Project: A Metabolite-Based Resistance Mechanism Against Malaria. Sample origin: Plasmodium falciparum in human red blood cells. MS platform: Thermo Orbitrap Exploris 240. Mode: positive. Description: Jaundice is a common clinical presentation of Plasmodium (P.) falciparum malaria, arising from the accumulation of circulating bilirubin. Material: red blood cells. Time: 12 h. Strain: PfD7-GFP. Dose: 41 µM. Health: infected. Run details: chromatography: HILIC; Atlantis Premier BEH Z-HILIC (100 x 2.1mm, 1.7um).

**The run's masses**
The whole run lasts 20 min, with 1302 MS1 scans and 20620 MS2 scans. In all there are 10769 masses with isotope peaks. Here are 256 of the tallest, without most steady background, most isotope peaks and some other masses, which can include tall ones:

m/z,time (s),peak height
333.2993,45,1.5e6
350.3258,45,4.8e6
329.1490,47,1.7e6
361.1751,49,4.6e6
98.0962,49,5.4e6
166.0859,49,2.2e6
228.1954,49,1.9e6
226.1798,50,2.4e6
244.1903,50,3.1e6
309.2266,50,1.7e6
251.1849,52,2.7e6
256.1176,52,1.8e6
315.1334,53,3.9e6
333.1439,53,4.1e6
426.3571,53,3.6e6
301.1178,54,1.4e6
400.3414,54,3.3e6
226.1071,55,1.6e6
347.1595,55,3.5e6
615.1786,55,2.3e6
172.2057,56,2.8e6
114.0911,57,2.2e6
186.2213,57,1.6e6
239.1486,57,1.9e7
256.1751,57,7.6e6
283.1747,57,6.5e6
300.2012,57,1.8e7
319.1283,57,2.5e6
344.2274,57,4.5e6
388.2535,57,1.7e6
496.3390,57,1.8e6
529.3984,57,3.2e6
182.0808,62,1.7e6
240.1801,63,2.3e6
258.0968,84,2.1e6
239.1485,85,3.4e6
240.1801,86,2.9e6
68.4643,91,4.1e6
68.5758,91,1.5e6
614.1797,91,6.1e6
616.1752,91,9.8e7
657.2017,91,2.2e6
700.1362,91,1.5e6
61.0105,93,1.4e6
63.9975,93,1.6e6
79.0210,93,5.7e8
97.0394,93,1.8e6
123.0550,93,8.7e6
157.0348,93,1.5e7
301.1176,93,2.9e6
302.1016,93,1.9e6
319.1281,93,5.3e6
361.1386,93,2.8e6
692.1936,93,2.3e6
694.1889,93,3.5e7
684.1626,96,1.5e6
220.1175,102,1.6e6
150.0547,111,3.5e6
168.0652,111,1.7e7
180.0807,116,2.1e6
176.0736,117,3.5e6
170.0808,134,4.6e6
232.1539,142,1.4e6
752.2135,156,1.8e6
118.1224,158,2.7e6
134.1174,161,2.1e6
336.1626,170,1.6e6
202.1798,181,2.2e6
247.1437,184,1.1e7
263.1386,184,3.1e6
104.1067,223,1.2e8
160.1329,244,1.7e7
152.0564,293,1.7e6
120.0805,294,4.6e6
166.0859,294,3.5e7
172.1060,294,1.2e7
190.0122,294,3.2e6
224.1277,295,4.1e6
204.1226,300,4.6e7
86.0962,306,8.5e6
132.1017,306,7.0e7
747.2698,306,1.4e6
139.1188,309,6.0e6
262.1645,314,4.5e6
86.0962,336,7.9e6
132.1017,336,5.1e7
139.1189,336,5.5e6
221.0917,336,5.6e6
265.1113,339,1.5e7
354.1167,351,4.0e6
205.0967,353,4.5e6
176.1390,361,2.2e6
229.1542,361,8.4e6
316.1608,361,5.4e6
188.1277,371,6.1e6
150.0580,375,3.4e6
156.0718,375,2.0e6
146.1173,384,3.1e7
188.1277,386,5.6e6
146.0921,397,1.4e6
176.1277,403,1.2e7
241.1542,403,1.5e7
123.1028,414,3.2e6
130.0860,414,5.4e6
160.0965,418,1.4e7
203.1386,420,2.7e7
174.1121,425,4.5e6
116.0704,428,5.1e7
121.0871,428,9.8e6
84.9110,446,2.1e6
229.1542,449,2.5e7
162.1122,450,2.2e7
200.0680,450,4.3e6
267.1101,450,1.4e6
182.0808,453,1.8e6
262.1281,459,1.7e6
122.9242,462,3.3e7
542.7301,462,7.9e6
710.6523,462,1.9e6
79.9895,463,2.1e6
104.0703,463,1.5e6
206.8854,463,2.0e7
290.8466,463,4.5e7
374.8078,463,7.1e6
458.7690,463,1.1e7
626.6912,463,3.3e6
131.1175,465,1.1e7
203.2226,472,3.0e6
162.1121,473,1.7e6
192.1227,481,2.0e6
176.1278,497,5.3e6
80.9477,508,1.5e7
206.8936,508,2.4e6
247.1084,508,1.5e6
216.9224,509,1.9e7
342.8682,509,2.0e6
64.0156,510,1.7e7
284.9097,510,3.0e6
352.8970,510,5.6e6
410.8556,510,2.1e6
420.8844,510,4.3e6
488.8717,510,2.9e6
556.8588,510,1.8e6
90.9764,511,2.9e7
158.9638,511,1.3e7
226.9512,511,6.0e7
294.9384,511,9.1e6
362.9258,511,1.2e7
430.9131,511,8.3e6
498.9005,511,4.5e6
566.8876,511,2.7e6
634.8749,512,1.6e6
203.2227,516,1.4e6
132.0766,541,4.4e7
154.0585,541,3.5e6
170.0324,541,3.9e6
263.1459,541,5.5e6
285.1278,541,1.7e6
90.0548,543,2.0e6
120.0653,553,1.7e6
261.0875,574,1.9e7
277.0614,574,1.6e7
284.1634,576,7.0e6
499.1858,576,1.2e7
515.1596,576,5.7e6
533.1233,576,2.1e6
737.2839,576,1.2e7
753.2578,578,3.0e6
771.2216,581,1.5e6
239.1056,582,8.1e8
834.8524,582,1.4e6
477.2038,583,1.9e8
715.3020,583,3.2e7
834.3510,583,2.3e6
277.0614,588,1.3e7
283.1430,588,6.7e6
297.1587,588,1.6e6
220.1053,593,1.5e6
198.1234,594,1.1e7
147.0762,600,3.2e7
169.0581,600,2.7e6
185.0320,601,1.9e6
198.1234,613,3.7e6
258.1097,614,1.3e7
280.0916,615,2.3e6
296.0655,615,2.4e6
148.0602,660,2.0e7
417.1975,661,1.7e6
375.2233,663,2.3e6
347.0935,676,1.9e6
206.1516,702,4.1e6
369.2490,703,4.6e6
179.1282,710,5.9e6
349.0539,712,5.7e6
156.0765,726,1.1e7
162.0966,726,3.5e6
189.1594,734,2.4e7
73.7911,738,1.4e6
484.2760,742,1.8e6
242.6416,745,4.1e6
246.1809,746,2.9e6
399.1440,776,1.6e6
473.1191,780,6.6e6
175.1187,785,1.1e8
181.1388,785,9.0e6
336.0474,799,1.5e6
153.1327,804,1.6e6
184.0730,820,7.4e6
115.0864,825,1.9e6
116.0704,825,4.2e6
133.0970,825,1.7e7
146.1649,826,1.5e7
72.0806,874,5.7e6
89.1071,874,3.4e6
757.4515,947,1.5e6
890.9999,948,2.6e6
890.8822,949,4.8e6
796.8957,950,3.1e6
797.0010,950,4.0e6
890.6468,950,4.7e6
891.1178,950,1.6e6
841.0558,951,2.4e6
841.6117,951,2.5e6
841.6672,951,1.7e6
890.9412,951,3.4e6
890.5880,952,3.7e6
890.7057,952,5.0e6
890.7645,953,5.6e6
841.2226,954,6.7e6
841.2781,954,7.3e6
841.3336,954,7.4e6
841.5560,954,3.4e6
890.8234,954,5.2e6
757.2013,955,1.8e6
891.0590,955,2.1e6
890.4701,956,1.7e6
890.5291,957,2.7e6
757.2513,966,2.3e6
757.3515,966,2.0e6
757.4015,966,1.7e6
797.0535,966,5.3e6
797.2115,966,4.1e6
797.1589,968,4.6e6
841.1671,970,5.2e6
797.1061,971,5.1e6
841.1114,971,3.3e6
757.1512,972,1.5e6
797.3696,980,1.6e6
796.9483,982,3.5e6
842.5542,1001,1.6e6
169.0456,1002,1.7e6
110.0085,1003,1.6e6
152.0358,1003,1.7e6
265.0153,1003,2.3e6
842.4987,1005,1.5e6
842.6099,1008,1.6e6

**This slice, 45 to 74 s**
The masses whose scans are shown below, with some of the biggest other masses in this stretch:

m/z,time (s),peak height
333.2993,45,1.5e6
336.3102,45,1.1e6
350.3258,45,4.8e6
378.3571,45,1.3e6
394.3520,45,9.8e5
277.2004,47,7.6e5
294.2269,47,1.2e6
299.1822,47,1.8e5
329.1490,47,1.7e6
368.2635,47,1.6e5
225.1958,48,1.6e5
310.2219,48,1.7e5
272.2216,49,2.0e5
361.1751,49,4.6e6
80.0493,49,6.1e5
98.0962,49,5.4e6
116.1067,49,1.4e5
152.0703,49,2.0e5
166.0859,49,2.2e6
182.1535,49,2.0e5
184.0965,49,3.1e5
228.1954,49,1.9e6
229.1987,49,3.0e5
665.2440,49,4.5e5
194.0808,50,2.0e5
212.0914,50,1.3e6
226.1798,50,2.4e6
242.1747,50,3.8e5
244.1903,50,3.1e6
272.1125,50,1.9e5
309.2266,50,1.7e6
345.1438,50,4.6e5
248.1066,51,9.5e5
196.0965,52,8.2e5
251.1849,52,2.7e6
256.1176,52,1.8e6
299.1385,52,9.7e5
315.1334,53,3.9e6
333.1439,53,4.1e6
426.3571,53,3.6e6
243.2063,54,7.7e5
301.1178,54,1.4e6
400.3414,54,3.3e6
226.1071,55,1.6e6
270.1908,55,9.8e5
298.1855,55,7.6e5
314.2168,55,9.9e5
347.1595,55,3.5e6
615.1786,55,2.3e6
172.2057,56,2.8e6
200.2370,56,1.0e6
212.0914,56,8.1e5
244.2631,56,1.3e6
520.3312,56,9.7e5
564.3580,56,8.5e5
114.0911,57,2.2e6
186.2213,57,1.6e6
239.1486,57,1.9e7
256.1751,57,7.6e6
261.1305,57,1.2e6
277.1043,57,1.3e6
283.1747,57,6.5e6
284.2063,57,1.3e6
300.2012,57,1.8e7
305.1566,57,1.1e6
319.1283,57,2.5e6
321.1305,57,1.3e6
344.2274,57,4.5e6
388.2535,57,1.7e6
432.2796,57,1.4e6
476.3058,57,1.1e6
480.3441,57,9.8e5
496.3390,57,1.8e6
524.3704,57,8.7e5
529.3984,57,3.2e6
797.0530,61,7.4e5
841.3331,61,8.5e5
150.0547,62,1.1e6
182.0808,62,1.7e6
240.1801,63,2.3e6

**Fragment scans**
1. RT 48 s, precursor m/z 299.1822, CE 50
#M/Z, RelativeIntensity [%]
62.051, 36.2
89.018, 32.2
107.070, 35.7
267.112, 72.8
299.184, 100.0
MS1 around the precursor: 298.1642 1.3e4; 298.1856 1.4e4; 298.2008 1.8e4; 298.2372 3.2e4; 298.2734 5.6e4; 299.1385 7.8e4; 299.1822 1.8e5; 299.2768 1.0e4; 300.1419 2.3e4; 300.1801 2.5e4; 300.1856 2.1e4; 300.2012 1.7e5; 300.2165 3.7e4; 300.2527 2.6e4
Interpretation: The ion is C14H28NaO5+. Another ion of the same compound would help confirm this.

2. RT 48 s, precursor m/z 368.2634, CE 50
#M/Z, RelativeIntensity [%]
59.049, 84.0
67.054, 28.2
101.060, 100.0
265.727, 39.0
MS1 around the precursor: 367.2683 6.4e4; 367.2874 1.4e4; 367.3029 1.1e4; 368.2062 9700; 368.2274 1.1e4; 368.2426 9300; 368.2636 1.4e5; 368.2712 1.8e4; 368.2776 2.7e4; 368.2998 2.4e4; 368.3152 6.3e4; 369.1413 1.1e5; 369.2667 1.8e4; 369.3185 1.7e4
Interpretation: Tentative composition C17H38NO7+. The spectrum may be mixed.
Peak assignments: 101.060 C5H9O2+; 67.054 C5H7+; 59.049 C3H7O+

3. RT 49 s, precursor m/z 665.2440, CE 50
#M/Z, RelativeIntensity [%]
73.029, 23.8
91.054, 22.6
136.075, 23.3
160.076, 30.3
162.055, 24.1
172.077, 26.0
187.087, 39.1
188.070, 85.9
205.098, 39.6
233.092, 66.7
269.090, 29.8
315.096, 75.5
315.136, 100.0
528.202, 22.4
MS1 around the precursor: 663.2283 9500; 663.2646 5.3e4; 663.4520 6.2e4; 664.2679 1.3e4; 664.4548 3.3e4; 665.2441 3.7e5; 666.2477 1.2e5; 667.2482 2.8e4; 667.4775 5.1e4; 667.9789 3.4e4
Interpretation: Low-mass fragments fit 136.075 C8H10NO+, 91.054 C7H7+, 73.029 C3H5O2+.

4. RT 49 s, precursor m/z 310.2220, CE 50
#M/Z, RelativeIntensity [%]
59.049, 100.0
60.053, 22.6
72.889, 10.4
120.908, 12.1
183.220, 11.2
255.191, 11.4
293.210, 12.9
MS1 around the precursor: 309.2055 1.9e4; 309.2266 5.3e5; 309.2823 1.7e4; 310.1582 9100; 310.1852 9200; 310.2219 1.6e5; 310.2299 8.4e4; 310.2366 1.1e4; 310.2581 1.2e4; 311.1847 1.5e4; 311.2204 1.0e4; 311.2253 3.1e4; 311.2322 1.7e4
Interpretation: The ion is C14H32NO6+. This scan alone may not settle the call.
Peak assignments: 59.049 C3H7O+

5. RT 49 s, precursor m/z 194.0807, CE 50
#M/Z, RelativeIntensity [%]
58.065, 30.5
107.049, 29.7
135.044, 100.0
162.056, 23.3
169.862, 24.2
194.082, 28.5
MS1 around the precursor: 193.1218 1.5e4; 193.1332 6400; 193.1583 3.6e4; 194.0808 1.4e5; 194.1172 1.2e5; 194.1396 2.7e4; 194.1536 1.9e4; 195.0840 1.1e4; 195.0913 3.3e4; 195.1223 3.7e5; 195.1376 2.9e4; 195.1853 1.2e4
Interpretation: The ion is C10H12NO3+.
Peak assignments: 194.082 C10H12NO3+ precursor; 162.056 C9H8NO2+ (loss of CH4O); 135.044 C8H7O2+ (loss of C2H5NO); 107.049 C7H7O+ (loss of C3H5NO2); 58.065 C3H8N+

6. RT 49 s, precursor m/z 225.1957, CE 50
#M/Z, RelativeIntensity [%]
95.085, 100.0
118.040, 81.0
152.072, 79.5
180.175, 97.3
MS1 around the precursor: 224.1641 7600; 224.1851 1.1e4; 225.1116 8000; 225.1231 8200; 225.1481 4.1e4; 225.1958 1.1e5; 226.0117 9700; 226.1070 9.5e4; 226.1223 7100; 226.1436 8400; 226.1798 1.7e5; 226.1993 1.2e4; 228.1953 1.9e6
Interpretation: The ion is C13H25N2O+. Class: Carboxylic acids and derivatives.
Peak assignments: 180.175 C12H22N+ (loss of CH3NO); 95.085 C7H11+

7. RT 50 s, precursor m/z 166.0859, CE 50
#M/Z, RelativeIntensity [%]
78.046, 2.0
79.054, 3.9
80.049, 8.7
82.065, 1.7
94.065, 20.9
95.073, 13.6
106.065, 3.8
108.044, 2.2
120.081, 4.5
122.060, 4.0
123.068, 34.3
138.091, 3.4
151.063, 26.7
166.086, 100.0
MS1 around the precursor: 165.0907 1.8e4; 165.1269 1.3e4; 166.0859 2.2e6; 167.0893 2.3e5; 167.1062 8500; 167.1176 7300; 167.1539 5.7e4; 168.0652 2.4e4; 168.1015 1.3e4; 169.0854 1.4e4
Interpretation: The ion is C9H12NO2+.
Peak assignments: 166.086 C9H12NO2+ precursor; 151.063 C8H9NO2+•; 138.091 C8H12NO+ (loss of CO); 123.068 C7H9NO+•; 122.060 C7H8NO+ (loss of C2H4O); 120.081 C8H10N+ (loss of CH2O2); 108.044 C6H6NO+ (loss of C3H6O); 106.065 C7H8N+ (loss of C2H4O2); 94.065 C6H8N+ (loss of C3H4O2); 82.065 C5H8N+ (loss of C4H4O2); 80.049 C5H6N+ (loss of C4H6O2); 79.054 C6H7+ (loss of C3H5NO2)

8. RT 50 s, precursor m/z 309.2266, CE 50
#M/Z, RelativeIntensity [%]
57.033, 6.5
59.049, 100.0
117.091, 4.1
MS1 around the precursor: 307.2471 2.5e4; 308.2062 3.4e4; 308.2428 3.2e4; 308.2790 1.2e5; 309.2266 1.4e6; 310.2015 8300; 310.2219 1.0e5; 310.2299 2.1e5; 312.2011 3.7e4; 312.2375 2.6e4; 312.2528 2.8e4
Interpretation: Likely formula C15H32O6 ([M+H]+, ion C15H33O6+).
Structure candidates for C15H32O6 [M+H]+, most likely first: PPG (5), CC(O)COC(C)COC(C)COC(C)COC(C)CO 0.28; CC(O)COCC(C)OC(C)COCC(C)OC(C)CO 0.08; CC(O)COC(C)COCC(C)OCC(C)OCC(C)O 0.04; OCCCOCCCOCCCOCCCOCCCO 0.03; something else 0.57
Peak assignments: 117.091 C6H13O2+; 59.049 C3H7O+; 57.033 C3H5O+

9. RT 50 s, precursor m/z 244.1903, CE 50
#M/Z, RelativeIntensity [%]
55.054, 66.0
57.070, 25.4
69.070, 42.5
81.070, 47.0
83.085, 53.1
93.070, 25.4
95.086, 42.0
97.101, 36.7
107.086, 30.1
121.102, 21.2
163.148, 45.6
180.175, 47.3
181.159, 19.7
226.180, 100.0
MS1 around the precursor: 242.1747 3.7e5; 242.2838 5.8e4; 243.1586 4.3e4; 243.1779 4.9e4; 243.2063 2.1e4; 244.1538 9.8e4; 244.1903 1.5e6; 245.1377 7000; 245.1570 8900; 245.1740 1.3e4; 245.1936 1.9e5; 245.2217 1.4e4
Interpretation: Likely formula C13H25NO3 ([M+H]+, ion C13H26NO3+). Class: Fatty Acyls.
Structure candidates for C13H25NO3 [M+H]+, most likely first: 13-amino-13-oxotridecanoic acid, NC(=O)CCCCCCCCCCCC(=O)O (in silico) 0.21; something else 0.79
Peak assignments: 226.180 C13H24NO2+ (loss of H2O); 181.159 C12H21O+ (loss of CH5NO2); 180.175 C12H22N+ (loss of CH2O2 + H2O); 163.148 C12H19+; 121.102 C9H13+; 107.086 C8H11+; 97.101 C7H13+; 95.086 C7H11+; 93.070 C7H9+; 83.085 C6H11+; 81.070 C6H9+; 69.070 C5H9+; 57.070 C4H9+; 55.054 C4H7+

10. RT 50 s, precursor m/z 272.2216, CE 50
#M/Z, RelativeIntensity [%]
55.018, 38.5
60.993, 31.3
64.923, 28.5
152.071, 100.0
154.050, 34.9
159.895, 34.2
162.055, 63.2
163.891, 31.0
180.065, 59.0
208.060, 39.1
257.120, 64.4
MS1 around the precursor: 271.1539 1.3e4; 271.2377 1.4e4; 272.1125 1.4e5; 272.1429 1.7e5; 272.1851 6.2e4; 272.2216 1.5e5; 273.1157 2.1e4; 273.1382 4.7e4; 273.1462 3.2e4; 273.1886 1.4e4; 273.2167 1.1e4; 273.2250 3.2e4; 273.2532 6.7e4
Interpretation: Tentative composition C15H30NO3+. The spectrum may be mixed.

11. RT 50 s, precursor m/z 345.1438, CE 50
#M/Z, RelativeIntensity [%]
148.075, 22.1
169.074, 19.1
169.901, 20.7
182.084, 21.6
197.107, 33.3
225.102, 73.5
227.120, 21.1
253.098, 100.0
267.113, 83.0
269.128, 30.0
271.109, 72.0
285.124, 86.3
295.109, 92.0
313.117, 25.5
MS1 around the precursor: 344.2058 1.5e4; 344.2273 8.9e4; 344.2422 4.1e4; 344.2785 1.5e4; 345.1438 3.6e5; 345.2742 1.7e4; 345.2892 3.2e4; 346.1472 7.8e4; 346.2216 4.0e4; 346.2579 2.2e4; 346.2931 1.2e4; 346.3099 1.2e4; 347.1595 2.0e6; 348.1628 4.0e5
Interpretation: Likely formula C18H20N2O5 ([M+H]+, ion C18H21N2O5+).
Peak assignments: 313.117 C17H17N2O4+ (loss of CH4O); 285.124 C16H17N2O3+ (loss of C2H4O2); 269.128 C16H17N2O2+ (loss of C2H4O3); 267.113 C16H15N2O2+ (loss of C2H6O3); 225.102 C14H13N2O+; 197.107 C13H13N2+; 182.084 C12H10N2+•; 148.075 C9H10NO+

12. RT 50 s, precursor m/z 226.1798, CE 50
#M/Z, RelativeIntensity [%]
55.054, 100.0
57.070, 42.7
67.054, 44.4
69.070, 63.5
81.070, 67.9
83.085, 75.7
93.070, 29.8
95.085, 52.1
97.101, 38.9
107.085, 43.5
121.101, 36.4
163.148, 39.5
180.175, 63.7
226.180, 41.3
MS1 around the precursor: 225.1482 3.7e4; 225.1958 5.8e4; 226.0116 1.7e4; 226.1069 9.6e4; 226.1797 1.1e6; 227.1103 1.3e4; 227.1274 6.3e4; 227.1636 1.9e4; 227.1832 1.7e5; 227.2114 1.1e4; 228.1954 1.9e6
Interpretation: Elutes with scan 9, and the two masses fit one molecule, C13H25NO3, as [M+H]+ there and [M+H-H2O]+ here. The ion is then C13H24NO2+.
Peak assignments: 226.180 C13H24NO2+ precursor; 180.175 C12H22N+ (loss of CH2O2); 163.148 C12H19+ (loss of CH5NO2); 121.101 C9H13+; 107.085 C8H11+; 97.101 C7H13+; 95.085 C7H11+; 93.070 C7H9+; 83.085 C6H11+; 81.070 C6H9+; 69.070 C5H9+; 67.054 C5H7+; 57.070 C4H9+; 55.054 C4H7+

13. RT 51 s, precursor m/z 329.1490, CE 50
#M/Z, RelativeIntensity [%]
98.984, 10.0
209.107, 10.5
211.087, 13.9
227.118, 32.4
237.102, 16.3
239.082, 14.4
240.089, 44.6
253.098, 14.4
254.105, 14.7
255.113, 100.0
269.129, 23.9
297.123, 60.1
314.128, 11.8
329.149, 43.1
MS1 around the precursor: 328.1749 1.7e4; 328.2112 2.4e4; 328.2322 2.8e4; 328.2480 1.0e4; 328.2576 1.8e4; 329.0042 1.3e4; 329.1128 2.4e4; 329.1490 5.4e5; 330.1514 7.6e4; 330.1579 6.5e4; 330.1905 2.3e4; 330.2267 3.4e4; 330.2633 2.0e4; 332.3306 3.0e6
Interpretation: The ion is C18H21N2O4+.
Peak assignments: 329.149 C18H21N2O4+ precursor; 297.123 C17H17N2O3+ (loss of CH4O); 269.129 C16H17N2O2+ (loss of C2H4O2); 255.113 C15H15N2O2+ (loss of C3H6O2); 254.105 C15H14N2O2+•; 253.098 C15H13N2O2+ (loss of C3H8O2); 240.089 C14H12N2O2+•; 239.082 C14H11N2O2+ (loss of C4H10O2); 237.102 C15H13N2O+ (loss of C3H8O3); 227.118 C14H15N2O+; 211.087 C13H11N2O+; 209.107 C14H13N2+

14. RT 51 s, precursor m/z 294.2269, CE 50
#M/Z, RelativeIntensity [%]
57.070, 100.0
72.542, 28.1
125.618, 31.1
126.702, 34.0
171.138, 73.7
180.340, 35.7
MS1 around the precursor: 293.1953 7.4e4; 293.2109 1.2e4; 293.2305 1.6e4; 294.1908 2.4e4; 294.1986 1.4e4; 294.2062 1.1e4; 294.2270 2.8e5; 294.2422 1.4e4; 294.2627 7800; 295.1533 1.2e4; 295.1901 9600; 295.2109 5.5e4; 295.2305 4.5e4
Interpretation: Appears at about the same time as scan 1, and the two masses fit one molecule, C14H28O5, as [M+Na]+ there and [M+NH4]+ here. Tentatively 2-[2-(2-hydroxyethoxy)ethoxy]ethyl 2-ethylhexanoate, CCCCC(CC)C(=O)OCCOCCOCCO or a related isomer (C14H28O5, [M+NH4]+). Much of the strong signal is not assigned to this ion.

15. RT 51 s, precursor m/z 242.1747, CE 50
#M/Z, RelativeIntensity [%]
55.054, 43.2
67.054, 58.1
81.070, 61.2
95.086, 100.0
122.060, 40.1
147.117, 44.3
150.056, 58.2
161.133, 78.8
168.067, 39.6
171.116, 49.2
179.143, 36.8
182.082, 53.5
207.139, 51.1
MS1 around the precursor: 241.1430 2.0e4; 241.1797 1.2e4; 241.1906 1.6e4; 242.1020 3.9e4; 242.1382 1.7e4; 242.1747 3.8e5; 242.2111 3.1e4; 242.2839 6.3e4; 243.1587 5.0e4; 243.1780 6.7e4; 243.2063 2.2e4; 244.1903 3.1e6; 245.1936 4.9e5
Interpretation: The ion is C13H24NO3+.
Peak assignments: 179.143 C12H19O+ (loss of CH5NO2); 171.116 C13H15+; 161.133 C12H17+; 147.117 C11H15+; 95.086 C7H11+; 81.070 C6H9+; 67.054 C5H7+; 55.054 C4H7+

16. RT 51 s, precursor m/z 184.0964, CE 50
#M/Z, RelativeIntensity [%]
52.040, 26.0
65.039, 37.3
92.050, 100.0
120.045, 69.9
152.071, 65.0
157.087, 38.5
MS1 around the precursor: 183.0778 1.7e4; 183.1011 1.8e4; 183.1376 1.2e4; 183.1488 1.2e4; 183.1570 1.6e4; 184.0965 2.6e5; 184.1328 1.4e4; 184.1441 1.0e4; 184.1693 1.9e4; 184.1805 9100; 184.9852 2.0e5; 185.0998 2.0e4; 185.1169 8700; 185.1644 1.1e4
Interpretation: Likely formula C9H13NO3 ([M+H]+, ion C9H14NO3+).
Peak assignments: 157.087 C8H13O3+ (loss of HCN); 152.071 C8H10NO2+ (loss of CH4O); 120.045 C7H6NO+; 92.050 C6H6N+ (loss of C3H8O3); 65.039 C5H5+

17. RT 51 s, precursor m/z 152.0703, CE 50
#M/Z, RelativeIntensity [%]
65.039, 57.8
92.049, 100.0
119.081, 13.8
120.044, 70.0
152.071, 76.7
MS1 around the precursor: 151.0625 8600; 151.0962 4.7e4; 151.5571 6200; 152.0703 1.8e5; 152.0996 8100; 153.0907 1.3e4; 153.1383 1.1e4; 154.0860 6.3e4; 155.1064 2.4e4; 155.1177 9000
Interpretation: Elutes with scan 16, which has this ion among its fragments, so it may be a piece broken off in the ion source. Going by this scan only: The ion is C8H10NO2+.
Peak assignments: 152.071 C8H10NO2+ precursor; 120.044 C7H6NO+ (loss of CH4O); 92.049 C6H6N+ (loss of C2H4O2); 65.039 C5H5+ (loss of C3H5NO2)

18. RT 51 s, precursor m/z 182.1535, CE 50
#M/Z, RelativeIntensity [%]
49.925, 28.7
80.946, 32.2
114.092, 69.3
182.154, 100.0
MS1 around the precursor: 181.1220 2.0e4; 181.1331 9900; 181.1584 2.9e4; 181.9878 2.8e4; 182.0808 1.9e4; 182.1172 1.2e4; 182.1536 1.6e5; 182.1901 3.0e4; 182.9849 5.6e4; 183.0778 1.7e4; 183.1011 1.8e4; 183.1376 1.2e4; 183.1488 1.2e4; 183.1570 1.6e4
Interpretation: Likely formula C11H19NO ([M+H]+, ion C11H20NO+).
Peak assignments: 182.154 C11H20NO+ precursor; 114.092 C6H12NO+ (loss of C5H8)

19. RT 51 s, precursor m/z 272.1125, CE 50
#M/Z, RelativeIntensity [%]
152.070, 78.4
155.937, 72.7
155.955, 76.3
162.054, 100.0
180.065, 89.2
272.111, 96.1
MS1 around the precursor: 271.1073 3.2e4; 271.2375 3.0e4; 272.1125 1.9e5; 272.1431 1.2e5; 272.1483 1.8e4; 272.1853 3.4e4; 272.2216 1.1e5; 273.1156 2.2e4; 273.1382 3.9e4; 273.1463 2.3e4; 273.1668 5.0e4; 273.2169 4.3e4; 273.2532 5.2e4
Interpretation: Tentative composition C12H18NO6+. The spectrum may be mixed.
Structure candidates for C12H17NO6 [M+H]+, most likely first: CCOC(=O)C(O)C(O)(O)c1c(C)[nH]c(C=O)c1C 0.10; something else 0.90
Peak assignments: 272.111 C12H18NO6+ precursor; 180.065 C9H10NO3+ (loss of C3H8O3); 162.054 C9H8NO2+; 152.070 C8H10NO2+

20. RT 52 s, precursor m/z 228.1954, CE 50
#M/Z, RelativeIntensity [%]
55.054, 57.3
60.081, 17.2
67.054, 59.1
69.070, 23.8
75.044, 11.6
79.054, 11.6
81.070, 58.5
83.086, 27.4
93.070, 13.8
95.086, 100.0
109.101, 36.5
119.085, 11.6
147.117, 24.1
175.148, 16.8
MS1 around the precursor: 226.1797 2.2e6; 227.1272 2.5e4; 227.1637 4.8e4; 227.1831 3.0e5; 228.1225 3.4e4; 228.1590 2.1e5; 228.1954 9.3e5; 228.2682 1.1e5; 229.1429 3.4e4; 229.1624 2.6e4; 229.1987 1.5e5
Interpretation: The ion is C13H26NO2+.
Structure candidates for C13H25NO2 [M+H]+, most likely first: 13-aminotridec-8-enoic acid, NCCCCC=CCCCCCCC(=O)O 0.12; 12-oxotridecanamide, CC(=O)CCCCCCCCCCC(N)=O 0.12; something else 0.76
Peak assignments: 175.148 C13H19+ (loss of 2 H2O + NH3); 147.117 C11H15+; 119.085 C9H11+; 109.101 C8H13+; 95.086 C7H11+; 93.070 C7H9+; 83.086 C6H11+; 81.070 C6H9+; 79.054 C6H7+; 75.044 C3H7O2+; 69.070 C5H9+; 67.054 C5H7+; 60.081 C3H10N+; 55.054 C4H7+

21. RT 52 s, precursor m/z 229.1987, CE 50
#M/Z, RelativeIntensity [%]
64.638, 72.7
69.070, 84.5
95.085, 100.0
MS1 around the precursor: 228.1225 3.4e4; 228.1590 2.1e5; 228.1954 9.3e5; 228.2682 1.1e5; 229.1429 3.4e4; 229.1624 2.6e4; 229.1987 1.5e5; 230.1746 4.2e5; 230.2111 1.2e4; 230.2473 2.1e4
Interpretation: The ion is C13H26NO2+. What was isolated is the M+1 isotope of that ion.

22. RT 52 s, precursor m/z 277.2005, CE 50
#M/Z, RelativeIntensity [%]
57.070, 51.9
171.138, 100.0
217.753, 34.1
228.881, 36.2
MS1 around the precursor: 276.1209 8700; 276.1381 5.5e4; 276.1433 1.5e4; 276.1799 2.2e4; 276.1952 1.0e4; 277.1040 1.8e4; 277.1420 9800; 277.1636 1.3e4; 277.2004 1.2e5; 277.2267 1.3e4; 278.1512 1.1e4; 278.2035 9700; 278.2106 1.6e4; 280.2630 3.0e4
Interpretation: Comes out with scan 14, and the two masses fit one molecule, C14H28O5, as [M+NH4]+ there and [M+H]+ here. That would make the ion C14H29O5+.
Structure candidates for C14H28O5 [M+H]+, most likely first: 2-[2-(2-hydroxyethoxy)ethoxy]ethyl octanoate, CCCCCCCC(=O)OCCOCCOCCO 0.37; 2-[2-(2-hydroxyethoxy)ethoxy]ethyl 2-ethylhexanoate, CCCCC(CC)C(=O)OCCOCCOCCO 0.16; something else 0.47
Peak assignments: 171.138 C10H19O2+; 57.070 C4H9+

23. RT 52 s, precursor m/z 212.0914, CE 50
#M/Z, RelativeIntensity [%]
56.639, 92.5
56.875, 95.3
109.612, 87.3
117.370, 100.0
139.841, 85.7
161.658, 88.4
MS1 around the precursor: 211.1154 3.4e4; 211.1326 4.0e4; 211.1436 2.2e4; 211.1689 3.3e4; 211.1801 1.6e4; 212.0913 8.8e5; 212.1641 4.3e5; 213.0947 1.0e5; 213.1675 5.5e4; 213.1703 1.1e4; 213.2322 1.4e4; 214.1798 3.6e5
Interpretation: The ion is C10H14NO4+. This scan alone may not settle the call. Much of the strong signal is not assigned to this ion.

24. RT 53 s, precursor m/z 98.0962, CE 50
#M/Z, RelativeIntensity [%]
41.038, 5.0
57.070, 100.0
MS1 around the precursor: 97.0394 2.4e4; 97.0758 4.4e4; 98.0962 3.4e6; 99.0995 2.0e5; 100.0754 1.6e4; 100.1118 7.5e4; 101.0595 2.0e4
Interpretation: The ion is C6H12N+.
Peak assignments: 57.070 C4H9+ (loss of C2H3N); 41.038 C3H5+ (loss of C3H7N)

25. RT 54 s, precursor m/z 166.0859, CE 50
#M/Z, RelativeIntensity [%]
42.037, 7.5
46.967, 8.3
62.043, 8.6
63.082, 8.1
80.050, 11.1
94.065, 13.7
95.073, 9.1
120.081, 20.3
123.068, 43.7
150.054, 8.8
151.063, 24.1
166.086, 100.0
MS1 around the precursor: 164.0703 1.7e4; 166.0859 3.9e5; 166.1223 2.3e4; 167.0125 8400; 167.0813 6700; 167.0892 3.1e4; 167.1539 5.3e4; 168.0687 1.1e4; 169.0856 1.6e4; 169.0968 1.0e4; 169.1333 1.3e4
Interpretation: The ion is C9H12NO2+.
Peak assignments: 166.086 C9H12NO2+ precursor; 151.063 C8H9NO2+•; 150.054 C8H8NO2+ (loss of CH4); 123.068 C7H9NO+•; 120.081 C8H10N+ (loss of CH2O2); 94.065 C6H8N+ (loss of C3H4O2); 80.050 C5H6N+ (loss of C4H6O2)

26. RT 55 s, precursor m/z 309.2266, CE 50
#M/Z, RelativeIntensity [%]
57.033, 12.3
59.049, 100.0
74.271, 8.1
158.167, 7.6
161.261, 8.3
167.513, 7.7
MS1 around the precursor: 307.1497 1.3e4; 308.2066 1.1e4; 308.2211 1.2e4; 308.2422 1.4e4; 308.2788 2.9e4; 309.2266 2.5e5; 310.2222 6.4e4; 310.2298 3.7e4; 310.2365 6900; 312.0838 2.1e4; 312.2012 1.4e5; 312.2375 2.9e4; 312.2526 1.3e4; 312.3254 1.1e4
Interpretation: Likely PPG (5), CC(O)COC(C)COC(C)COC(C)COC(C)CO or a close isomer (C15H32O6, [M+H]+).
Structure candidates for C15H32O6 [M+H]+, most likely first: PPG (5), CC(O)COC(C)COC(C)COC(C)COC(C)CO 0.46; CC(O)COC(C)COCC(C)OCC(C)OCC(C)O 0.09; 1,2,3-Tris((1-ethoxy)ethoxy)propane, CCOC(C)OCC(COC(C)OCC)OC(C)OCC 0.07; something else 0.38
Peak assignments: 59.049 C3H7O+; 57.033 C3H5O+

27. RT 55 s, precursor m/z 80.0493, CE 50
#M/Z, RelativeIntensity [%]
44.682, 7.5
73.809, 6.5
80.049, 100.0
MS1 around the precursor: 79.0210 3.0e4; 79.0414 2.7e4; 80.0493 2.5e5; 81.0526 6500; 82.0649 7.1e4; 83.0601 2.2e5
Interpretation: Comes out with scan 7, which has this ion among its fragments, so it may be a piece broken off in the ion source. From this scan alone: The ion is C5H6N+. Possibly formed in the source.

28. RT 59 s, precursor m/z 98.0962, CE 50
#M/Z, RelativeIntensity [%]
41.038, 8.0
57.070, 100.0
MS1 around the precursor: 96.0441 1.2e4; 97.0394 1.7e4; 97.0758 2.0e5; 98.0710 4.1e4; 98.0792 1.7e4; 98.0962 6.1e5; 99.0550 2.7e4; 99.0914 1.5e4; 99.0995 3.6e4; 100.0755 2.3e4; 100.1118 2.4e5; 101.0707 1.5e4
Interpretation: The ion is C6H12N+.
Peak assignments: 57.070 C4H9+ (loss of C2H3N); 41.038 C3H5+ (loss of C3H7N)

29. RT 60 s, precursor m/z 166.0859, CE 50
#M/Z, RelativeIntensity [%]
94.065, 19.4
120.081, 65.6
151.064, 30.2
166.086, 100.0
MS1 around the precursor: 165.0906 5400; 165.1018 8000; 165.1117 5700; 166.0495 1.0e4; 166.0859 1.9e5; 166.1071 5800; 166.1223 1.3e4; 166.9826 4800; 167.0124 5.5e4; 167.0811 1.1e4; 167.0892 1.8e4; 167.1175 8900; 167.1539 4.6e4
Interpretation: Likely formula C9H11NO2 ([M+H]+, ion C9H12NO2+).
Structure candidates for C9H11NO2 [M+H]+, most likely first: Phenylalanine, NC(Cc1ccccc1)C(=O)O 0.10; something else 0.90
Peak assignments: 166.086 C9H12NO2+ precursor; 120.081 C8H10N+ (loss of CH2O2); 94.065 C6H8N+ (loss of C3H4O2)

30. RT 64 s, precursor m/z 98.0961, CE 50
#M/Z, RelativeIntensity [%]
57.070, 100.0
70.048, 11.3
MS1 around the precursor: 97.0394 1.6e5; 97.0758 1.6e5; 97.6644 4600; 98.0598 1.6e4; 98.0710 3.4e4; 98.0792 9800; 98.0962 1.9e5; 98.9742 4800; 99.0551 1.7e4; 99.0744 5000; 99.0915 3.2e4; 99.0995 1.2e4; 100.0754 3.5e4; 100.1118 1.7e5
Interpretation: The ion is C6H12N+. This scan alone may not settle the call.
Peak assignments: 57.070 C4H9+ (loss of C2H3N)

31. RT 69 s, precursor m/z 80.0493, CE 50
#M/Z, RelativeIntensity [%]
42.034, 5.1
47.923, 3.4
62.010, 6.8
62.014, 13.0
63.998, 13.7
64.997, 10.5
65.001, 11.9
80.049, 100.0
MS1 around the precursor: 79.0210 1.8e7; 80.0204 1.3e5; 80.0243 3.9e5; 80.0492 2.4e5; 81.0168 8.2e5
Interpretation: This mass peaks at the same time as that of scan 7, which has this ion among its fragments, so it may be a piece broken off in the ion source. Going by this scan only: Tentative composition C5H6N+. The spectrum may be mixed.

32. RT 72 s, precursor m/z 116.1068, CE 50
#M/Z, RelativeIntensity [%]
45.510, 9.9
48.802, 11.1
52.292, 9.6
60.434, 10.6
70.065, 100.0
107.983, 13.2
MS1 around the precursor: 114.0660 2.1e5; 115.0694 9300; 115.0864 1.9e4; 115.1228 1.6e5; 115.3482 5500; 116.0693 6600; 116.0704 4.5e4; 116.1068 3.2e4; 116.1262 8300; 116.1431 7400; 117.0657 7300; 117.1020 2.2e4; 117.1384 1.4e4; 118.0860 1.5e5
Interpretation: The ion is C6H14NO+. This scan alone may not settle the call. The spectrum may be mixed.
Peak assignments: 70.065 C4H8N+ (loss of C2H6O)

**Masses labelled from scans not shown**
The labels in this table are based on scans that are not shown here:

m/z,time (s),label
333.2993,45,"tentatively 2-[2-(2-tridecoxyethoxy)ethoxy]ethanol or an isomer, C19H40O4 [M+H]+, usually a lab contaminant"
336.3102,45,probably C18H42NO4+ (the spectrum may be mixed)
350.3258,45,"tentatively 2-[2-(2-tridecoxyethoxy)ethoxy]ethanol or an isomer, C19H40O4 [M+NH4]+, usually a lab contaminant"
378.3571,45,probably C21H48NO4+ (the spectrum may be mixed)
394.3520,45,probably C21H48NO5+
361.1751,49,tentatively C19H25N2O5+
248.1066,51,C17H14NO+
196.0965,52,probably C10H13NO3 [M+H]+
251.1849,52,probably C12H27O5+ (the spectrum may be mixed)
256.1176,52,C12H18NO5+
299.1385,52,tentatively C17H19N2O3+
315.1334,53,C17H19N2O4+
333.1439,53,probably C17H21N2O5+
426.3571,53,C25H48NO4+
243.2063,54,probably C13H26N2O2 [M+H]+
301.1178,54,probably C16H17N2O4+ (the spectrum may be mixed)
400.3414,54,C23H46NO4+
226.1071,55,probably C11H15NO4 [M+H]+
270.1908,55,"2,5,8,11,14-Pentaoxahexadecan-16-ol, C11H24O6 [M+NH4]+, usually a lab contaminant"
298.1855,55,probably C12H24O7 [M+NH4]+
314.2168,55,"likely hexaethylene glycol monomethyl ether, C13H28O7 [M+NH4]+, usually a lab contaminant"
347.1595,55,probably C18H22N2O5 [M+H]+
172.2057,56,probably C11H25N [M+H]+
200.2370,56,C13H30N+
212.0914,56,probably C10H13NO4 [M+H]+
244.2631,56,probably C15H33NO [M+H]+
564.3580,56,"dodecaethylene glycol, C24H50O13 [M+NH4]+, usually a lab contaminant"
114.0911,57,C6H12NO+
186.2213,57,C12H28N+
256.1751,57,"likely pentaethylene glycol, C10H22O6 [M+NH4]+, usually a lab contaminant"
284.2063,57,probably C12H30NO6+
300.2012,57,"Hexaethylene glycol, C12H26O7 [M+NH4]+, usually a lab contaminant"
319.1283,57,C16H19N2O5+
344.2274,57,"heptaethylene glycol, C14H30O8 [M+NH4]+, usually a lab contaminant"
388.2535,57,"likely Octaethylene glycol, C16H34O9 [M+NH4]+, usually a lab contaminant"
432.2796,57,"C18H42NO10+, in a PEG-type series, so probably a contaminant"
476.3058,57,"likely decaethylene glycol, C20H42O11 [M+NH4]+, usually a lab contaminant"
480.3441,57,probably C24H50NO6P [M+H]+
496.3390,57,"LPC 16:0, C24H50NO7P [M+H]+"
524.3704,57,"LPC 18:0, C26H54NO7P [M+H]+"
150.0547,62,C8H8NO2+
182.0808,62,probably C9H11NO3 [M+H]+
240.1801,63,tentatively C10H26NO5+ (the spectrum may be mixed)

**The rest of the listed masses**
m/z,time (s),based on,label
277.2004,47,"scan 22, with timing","probably [M+H]+ of the molecule that gives 294.2269 (C14H28O5), usually a lab contaminant"
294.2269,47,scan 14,"tentatively 2-[2-(2-hydroxyethoxy)ethoxy]ethyl 2-ethylhexanoate or an isomer, C14H28O5 [M+NH4]+ (the spectrum may be mixed), usually a lab contaminant"
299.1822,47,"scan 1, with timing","probably [M+Na]+ of the molecule that gives 294.2269 (C14H28O5), usually a lab contaminant"
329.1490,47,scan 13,C18H21N2O4+
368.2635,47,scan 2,tentatively C17H38NO7+ (the spectrum may be mixed)
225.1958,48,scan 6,C13H25N2O+
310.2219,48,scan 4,probably C14H32NO6+
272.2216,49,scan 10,tentatively C15H30NO3+ (the spectrum may be mixed)
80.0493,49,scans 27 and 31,probably C5H6N+
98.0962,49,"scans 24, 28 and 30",C6H12N+
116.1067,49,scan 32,probably C6H14NO+ (the spectrum may be mixed)
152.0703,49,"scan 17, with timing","C8H10NO2+, probably an in-source fragment of the molecule that gives 184.0965 (C9H13NO3)"
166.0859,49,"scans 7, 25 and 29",probably C9H11NO2 [M+H]+
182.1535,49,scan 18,probably C11H19NO [M+H]+
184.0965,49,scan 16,probably C9H13NO3 [M+H]+
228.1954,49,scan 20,C13H26NO2+
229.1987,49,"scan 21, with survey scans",probably an isotope peak of 228.1954
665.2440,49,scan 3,not assigned
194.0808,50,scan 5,C10H12NO3+
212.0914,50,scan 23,probably C10H14NO4+ (the spectrum may be mixed)
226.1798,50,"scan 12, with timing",probably [M+H-H2O]+ of the molecule that gives 244.1903 (C13H25NO3)
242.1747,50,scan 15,C13H24NO3+
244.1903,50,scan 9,probably C13H25NO3 [M+H]+
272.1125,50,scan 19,tentatively C12H18NO6+ (the spectrum may be mixed)
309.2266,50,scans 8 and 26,"likely PPG (5) or an isomer, C15H32O6 [M+H]+, usually a lab contaminant"
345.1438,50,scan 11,probably C18H20N2O5 [M+H]+
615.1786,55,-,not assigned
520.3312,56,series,"probably a PEG-type polymer or detergent, one of a series 44.026 Da apart in neutral mass"
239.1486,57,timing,"probably [M+H]+ of the molecule that gives 256.1751 (likely pentaethylene glycol), usually a lab contaminant"
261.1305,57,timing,"probably [M+Na]+ of the molecule that gives 256.1751 (likely pentaethylene glycol), usually a lab contaminant"
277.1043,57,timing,"probably [M+K]+ of the molecule that gives 256.1751 (likely pentaethylene glycol), usually a lab contaminant"
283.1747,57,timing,"probably [M+H]+ of the molecule that gives 300.2012 (Hexaethylene glycol), usually a lab contaminant"
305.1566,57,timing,"probably [M+Na]+ of the molecule that gives 300.2012 (Hexaethylene glycol), usually a lab contaminant"
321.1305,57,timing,"probably [M+K]+ of the molecule that gives 300.2012 (Hexaethylene glycol), usually a lab contaminant"
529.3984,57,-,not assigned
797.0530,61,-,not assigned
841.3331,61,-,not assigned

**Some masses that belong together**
- At 47 s, 3 masses probably come from one molecule, tentatively 2-[2-(2-hydroxyethoxy)ethoxy]ethyl 2-ethylhexanoate or an isomer (C14H28O5), usually a lab contaminant: 294.2269 [M+NH4]+, 277.2004 [M+H]+ and 299.1822 [M+Na]+.
- At 49 s, 2 masses probably come from one molecule, C9H13NO3: 184.0965 [M+H]+ and 152.0703 fragment.
- At 50 s, 2 masses probably come from one molecule, C13H25NO3: 244.1903 [M+H]+ and 226.1798 [M+H-H2O]+.
- At 57 s, 4 masses probably come from one molecule, Hexaethylene glycol (C12H26O7), usually a lab contaminant: 300.2012 [M+NH4]+, 283.1747 [M+H]+, 305.1566 [M+Na]+ and 321.1305 [M+K]+.
- At 57 s, 4 masses probably come from one molecule, likely pentaethylene glycol (C10H22O6), usually a lab contaminant: 256.1751 [M+NH4]+, 239.1486 [M+H]+, 261.1305 [M+Na]+ and 277.1043 [M+K]+.